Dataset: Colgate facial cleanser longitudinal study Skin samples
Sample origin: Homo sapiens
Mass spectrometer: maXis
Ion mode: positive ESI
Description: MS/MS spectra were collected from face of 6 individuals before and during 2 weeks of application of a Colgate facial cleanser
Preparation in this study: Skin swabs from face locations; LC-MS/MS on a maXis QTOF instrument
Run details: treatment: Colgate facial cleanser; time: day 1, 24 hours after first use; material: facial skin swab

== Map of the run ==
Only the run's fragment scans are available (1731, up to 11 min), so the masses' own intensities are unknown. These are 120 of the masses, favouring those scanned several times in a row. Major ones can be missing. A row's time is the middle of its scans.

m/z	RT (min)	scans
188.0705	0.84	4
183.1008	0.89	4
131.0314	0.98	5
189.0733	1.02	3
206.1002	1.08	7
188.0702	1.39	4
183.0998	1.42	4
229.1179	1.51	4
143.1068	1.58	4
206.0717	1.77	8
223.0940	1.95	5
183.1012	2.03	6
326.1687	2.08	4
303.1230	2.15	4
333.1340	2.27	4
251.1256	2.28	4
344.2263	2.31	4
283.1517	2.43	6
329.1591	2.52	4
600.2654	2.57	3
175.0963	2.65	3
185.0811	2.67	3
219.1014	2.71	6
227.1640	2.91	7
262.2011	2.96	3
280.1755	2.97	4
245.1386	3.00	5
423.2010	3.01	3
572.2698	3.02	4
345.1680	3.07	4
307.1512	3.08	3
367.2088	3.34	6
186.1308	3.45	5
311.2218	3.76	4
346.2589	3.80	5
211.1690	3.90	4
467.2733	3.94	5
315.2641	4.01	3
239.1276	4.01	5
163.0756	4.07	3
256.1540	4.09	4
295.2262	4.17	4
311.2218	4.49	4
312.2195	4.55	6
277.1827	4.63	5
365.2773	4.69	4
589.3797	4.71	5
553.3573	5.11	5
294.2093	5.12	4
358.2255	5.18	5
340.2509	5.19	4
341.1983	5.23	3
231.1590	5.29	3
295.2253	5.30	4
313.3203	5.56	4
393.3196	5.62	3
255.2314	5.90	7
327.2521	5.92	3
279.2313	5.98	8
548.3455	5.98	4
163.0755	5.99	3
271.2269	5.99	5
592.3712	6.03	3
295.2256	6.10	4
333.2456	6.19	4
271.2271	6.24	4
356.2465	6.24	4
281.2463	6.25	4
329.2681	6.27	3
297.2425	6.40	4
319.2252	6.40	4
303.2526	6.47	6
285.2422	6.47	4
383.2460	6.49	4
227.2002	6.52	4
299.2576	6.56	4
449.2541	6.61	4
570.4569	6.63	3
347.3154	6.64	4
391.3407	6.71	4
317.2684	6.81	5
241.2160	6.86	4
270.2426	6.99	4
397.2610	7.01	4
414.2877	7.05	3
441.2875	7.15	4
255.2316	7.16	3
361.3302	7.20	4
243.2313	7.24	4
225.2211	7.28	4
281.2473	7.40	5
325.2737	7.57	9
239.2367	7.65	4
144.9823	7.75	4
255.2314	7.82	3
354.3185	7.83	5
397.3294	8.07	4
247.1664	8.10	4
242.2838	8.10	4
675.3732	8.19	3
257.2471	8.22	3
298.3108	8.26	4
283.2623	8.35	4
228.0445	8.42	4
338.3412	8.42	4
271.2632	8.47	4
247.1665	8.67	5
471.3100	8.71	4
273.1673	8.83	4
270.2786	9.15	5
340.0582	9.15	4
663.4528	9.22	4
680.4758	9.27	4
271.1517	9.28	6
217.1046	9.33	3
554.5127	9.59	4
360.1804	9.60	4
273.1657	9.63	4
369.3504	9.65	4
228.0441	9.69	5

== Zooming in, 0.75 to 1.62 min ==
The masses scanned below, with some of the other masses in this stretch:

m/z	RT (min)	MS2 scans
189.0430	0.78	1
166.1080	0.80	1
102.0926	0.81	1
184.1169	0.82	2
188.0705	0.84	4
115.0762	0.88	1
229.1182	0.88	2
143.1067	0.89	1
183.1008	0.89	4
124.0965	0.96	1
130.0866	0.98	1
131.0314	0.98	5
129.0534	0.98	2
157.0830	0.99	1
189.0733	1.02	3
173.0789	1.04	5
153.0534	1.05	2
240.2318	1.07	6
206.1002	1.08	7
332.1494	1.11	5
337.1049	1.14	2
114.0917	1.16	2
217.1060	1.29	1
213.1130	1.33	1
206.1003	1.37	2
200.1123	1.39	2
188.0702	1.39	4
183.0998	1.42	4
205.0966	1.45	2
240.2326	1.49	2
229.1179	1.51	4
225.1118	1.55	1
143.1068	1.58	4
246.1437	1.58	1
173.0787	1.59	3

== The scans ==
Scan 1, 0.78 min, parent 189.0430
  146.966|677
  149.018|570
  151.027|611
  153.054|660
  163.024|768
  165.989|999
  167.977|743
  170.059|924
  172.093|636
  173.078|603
Formula: undetermined. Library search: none.

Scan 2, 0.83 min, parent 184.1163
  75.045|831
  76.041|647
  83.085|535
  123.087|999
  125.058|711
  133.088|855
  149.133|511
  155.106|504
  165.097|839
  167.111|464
Fragments with one fitting formula: 83.085 C6H11+. Formula: undetermined. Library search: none.

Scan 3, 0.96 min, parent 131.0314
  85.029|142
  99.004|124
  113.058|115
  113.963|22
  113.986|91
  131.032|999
Neutral losses: CH4O to 99.004. Formula: undetermined. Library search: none.

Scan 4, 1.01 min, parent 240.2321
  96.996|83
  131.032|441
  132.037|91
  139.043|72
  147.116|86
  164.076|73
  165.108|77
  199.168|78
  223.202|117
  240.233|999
Tentative composition C15H30NO+. This scan alone may not settle the call.

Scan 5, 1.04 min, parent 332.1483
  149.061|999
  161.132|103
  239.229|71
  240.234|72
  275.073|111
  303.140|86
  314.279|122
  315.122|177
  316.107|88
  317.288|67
Tentative composition C18H22NO5+. Some main peaks are unassigned, so the spectrum may be mixed.

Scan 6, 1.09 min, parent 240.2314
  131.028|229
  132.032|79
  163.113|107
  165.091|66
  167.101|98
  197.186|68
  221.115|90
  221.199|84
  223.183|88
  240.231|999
Tentative composition C15H30NO+. This scan alone may not settle the call.

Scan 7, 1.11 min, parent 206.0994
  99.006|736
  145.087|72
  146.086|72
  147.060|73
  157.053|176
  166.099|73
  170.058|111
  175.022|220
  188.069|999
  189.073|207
Tentative composition C11H13N2O2+. The selected precursor is its M+1 isotope peak.

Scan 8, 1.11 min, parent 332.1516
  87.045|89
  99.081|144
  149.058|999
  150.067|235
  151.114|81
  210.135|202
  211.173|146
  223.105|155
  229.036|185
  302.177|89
Composition C18H22NO5+; not identified further. This scan alone may not settle the call. (p = 0.93).
Peaks: 149.058: C9H9O2+ | 99.081: C6H11O+

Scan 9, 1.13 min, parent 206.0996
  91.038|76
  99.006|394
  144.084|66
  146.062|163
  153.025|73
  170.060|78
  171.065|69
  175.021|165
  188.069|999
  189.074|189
Tentative composition C11H13N2O2+. The selected precursor is its M+1 isotope peak.

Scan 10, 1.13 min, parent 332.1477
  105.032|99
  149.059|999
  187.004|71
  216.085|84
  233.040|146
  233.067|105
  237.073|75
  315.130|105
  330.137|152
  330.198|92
Tentative composition C18H22NO5+. (p = 0.64).
Structure candidates for C18H18O5 [M+NH4]+, most likely first: Diethylene glycol dibenzoate, O=C(OCCOCCOC(=O)c1ccccc1)c1ccccc1, p=0.29 | something else, p=0.71
Peaks: 216.085: C9H14NO5+ | 149.059: C9H9O2+

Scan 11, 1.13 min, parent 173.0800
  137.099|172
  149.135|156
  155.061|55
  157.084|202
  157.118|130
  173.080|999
Tentative composition C8H13O4+.

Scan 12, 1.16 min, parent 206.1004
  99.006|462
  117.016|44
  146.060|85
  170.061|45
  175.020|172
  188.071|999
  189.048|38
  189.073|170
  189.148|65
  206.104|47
Likely Tryptophan, NC(Cc1c[nH]c2ccccc12)C(=O)O (C11H12N2O2, [M+H]+). The selected precursor is its M+1 isotope peak. (p = 0.70)

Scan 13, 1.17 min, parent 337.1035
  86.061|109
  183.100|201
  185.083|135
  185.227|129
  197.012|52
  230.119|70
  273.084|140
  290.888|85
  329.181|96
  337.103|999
Tentative composition C18H18NaO5+. This ion alone may not settle the call.

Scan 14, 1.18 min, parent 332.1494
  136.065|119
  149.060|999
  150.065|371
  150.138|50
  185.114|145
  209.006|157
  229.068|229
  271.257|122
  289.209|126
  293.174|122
Tentative composition C18H22NO5+. Some main peaks are unassigned, so the spectrum may be mixed.

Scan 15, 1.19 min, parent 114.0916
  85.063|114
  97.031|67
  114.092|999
Tentative composition C6H12NO+. This scan alone may not settle the call.

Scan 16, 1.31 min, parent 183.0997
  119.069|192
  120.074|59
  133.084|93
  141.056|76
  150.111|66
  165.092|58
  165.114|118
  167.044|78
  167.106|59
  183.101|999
Tentative composition C10H15O3+. This scan alone may not settle the call.

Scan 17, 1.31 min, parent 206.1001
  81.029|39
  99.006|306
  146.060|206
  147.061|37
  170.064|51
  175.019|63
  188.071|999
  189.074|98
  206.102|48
Likely Tryptophan, NC(Cc1c[nH]c2ccccc12)C(=O)O (C11H12N2O2, [M+H]+). The selected precursor is its M+1 isotope peak. (p = 0.71)

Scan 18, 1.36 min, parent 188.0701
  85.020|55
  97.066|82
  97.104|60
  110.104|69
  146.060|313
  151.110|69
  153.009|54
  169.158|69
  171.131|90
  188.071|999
Tentative composition C11H10NO2+.

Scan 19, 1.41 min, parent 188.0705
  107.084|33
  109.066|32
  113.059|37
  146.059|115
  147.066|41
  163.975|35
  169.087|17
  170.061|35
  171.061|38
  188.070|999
Composition C11H10NO2+; not identified further.

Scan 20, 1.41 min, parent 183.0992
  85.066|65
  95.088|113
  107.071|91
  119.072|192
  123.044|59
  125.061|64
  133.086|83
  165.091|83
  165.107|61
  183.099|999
Tentative composition C6H11N6O+. This scan alone may not settle the call.

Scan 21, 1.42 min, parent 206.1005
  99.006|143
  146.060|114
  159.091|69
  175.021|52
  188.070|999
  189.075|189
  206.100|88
Likely Tryptophan, NC(Cc1c[nH]c2ccccc12)C(=O)O (C11H12N2O2, [M+H]+). The selected precursor is its M+1 isotope peak. (p = 0.71)

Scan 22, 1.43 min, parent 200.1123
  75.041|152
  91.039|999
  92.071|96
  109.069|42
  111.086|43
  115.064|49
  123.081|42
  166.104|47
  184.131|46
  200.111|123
C6H18NO6+; most likely C6H14O6 as [M+NH4]+. No structure assigned. This scan alone may not settle the call. (p = 0.91).
Peaks: 200.111: precursor | 91.039: C3H7O3+

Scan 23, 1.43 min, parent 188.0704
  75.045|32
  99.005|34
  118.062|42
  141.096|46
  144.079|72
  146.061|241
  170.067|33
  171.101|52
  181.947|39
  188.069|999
Composition C11H10NO2+; not identified further.

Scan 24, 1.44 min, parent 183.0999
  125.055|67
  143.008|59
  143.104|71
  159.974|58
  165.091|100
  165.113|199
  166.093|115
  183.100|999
Tentative composition C10H15O3+. This scan alone may not settle the call.

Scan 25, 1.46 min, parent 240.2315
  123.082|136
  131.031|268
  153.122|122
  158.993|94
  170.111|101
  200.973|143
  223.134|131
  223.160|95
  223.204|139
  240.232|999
Tentative composition C15H30NO+.

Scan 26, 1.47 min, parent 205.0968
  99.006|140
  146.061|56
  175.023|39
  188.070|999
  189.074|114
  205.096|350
Likely Tryptophan, NC(Cc1c[nH]c2ccccc12)C(=O)O (C11H12N2O2, [M+H]+). (p = 0.77). Class: Indoles and derivatives.
Structure candidates for C11H12N2O2 [M+H]+, most likely first: Tryptophan, NC(Cc1c[nH]c2ccccc12)C(=O)O, p=0.77 | something else, p=0.23
Peaks: 205.096: precursor | 188.070: C11H10NO2+ (NH3 lost) | 146.061: C9H8NO+ (C2H5NO lost)

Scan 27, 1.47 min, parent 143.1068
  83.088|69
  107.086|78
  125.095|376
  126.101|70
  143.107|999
C8H15O2+; most likely C8H14O2 as [M+H]+. No structure assigned. (p = 0.84).
Structure candidates for C8H14O2 [M+H]+, most likely first: gamma-Octanolactone, CCCCC1CCC(=O)O1, p=0.12 | 4,4-dimethyloxepan-2-one, CC1(C)CCCOC(=O)C1, p=0.07 | something else, p=0.81
Peaks: 143.107: precursor | 125.095: C8H13O+ (H2O lost) | 107.086: C8H11+ (2 H2O lost)

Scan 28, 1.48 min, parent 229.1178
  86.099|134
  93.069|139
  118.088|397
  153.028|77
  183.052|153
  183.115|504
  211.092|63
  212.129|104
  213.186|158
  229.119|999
Composition C10H17N2O4+; not identified further.

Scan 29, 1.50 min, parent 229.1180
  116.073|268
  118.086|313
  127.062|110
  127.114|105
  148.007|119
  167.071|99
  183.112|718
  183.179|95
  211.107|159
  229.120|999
Neutral losses: H2O to 211.107, CH2O2 to 183.112. Fragments with one fitting formula: 118.086 C5H12NO2+. Formula: undetermined. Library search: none.

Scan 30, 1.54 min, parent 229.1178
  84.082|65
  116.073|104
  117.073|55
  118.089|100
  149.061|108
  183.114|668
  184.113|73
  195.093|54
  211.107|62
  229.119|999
C10H17N2O4+; most likely C10H16N2O4 as [M+H]+. No structure assigned. (p = 0.82). Class: Carboxylic acids and derivatives.
Peaks: 229.119: precursor | 211.107: C10H15N2O3+ (H2O lost) | 183.114: C9H15N2O2+ (CH2O2 lost)

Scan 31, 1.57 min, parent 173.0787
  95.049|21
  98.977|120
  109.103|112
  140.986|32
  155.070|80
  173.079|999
Tentative composition C6H14NaO4+. This scan alone may not settle the call.

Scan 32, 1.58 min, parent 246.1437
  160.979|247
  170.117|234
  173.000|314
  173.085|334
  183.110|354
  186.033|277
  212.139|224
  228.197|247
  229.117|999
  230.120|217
Elutes with scan 30, and the two masses fit one molecule, C10H16N2O4, as [M+H]+ there and [M+NH4]+ here. So this ion is probably C10H20N3O4+.

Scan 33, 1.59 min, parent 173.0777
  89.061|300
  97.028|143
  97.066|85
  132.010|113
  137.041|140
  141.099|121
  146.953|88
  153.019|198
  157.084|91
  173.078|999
Tentative composition C6H14NaO4+. This scan alone may not settle the call.

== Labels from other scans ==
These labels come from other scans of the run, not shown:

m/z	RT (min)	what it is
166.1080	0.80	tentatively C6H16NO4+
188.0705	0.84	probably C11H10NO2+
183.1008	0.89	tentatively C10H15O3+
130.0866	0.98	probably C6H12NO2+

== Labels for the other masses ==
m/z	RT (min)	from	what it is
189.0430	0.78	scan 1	not assigned
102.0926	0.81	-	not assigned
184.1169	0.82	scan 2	not assigned
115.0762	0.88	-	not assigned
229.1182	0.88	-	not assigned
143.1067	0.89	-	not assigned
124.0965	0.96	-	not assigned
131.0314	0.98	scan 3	not assigned
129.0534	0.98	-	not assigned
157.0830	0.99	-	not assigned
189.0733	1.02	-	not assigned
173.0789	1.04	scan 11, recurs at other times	tentatively C8H13O4+ (perhaps background, or a peak's tail)
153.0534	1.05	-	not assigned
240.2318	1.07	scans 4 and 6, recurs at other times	tentatively C15H30NO+ (perhaps background, or a peak's tail)
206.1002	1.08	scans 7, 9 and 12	perhaps an isotope peak of C11H13N2O2+
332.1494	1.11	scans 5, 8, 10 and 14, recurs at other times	tentatively C18H22NO5+ (the spectrum may be mixed) (perhaps background, or a peak's tail)
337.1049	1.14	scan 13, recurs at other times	tentatively C18H18NaO5+ (perhaps background, or a peak's tail)
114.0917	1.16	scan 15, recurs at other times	tentatively C6H12NO+ (perhaps background, or a peak's tail)
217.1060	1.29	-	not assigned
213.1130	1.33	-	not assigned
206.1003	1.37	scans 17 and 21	perhaps an isotope peak of C11H13N2O2+
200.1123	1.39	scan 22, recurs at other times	probably C6H14O6 [M+NH4]+ (perhaps background, or a peak's tail)
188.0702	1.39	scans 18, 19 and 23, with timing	probably [M+H-NH3]+ of the molecule that gives 205.0966 (likely Tryptophan)
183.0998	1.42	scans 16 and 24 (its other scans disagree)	tentatively C10H15O3+
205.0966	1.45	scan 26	likely Tryptophan, C11H12N2O2 [M+H]+
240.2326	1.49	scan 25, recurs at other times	tentatively C15H30NO+ (perhaps background, or a peak's tail)
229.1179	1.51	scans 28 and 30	probably C10H16N2O4 [M+H]+
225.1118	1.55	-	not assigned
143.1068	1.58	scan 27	probably C8H14O2 [M+H]+
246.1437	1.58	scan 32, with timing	probably [M+NH4]+ of the molecule that gives 229.1179 (C10H16N2O4)
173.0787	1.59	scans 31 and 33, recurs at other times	tentatively C6H14NaO4+ (perhaps background, or a peak's tail)

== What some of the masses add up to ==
- At 1.45 min, 2 masses probably come from one molecule, likely Tryptophan (C11H12N2O2): 205.0966 [M+H]+ and 188.0702 [M+H-NH3]+.
- At 1.51 min, 2 masses probably come from one molecule, C10H16N2O4: 229.1179 [M+H]+ and 246.1437 [M+NH4]+.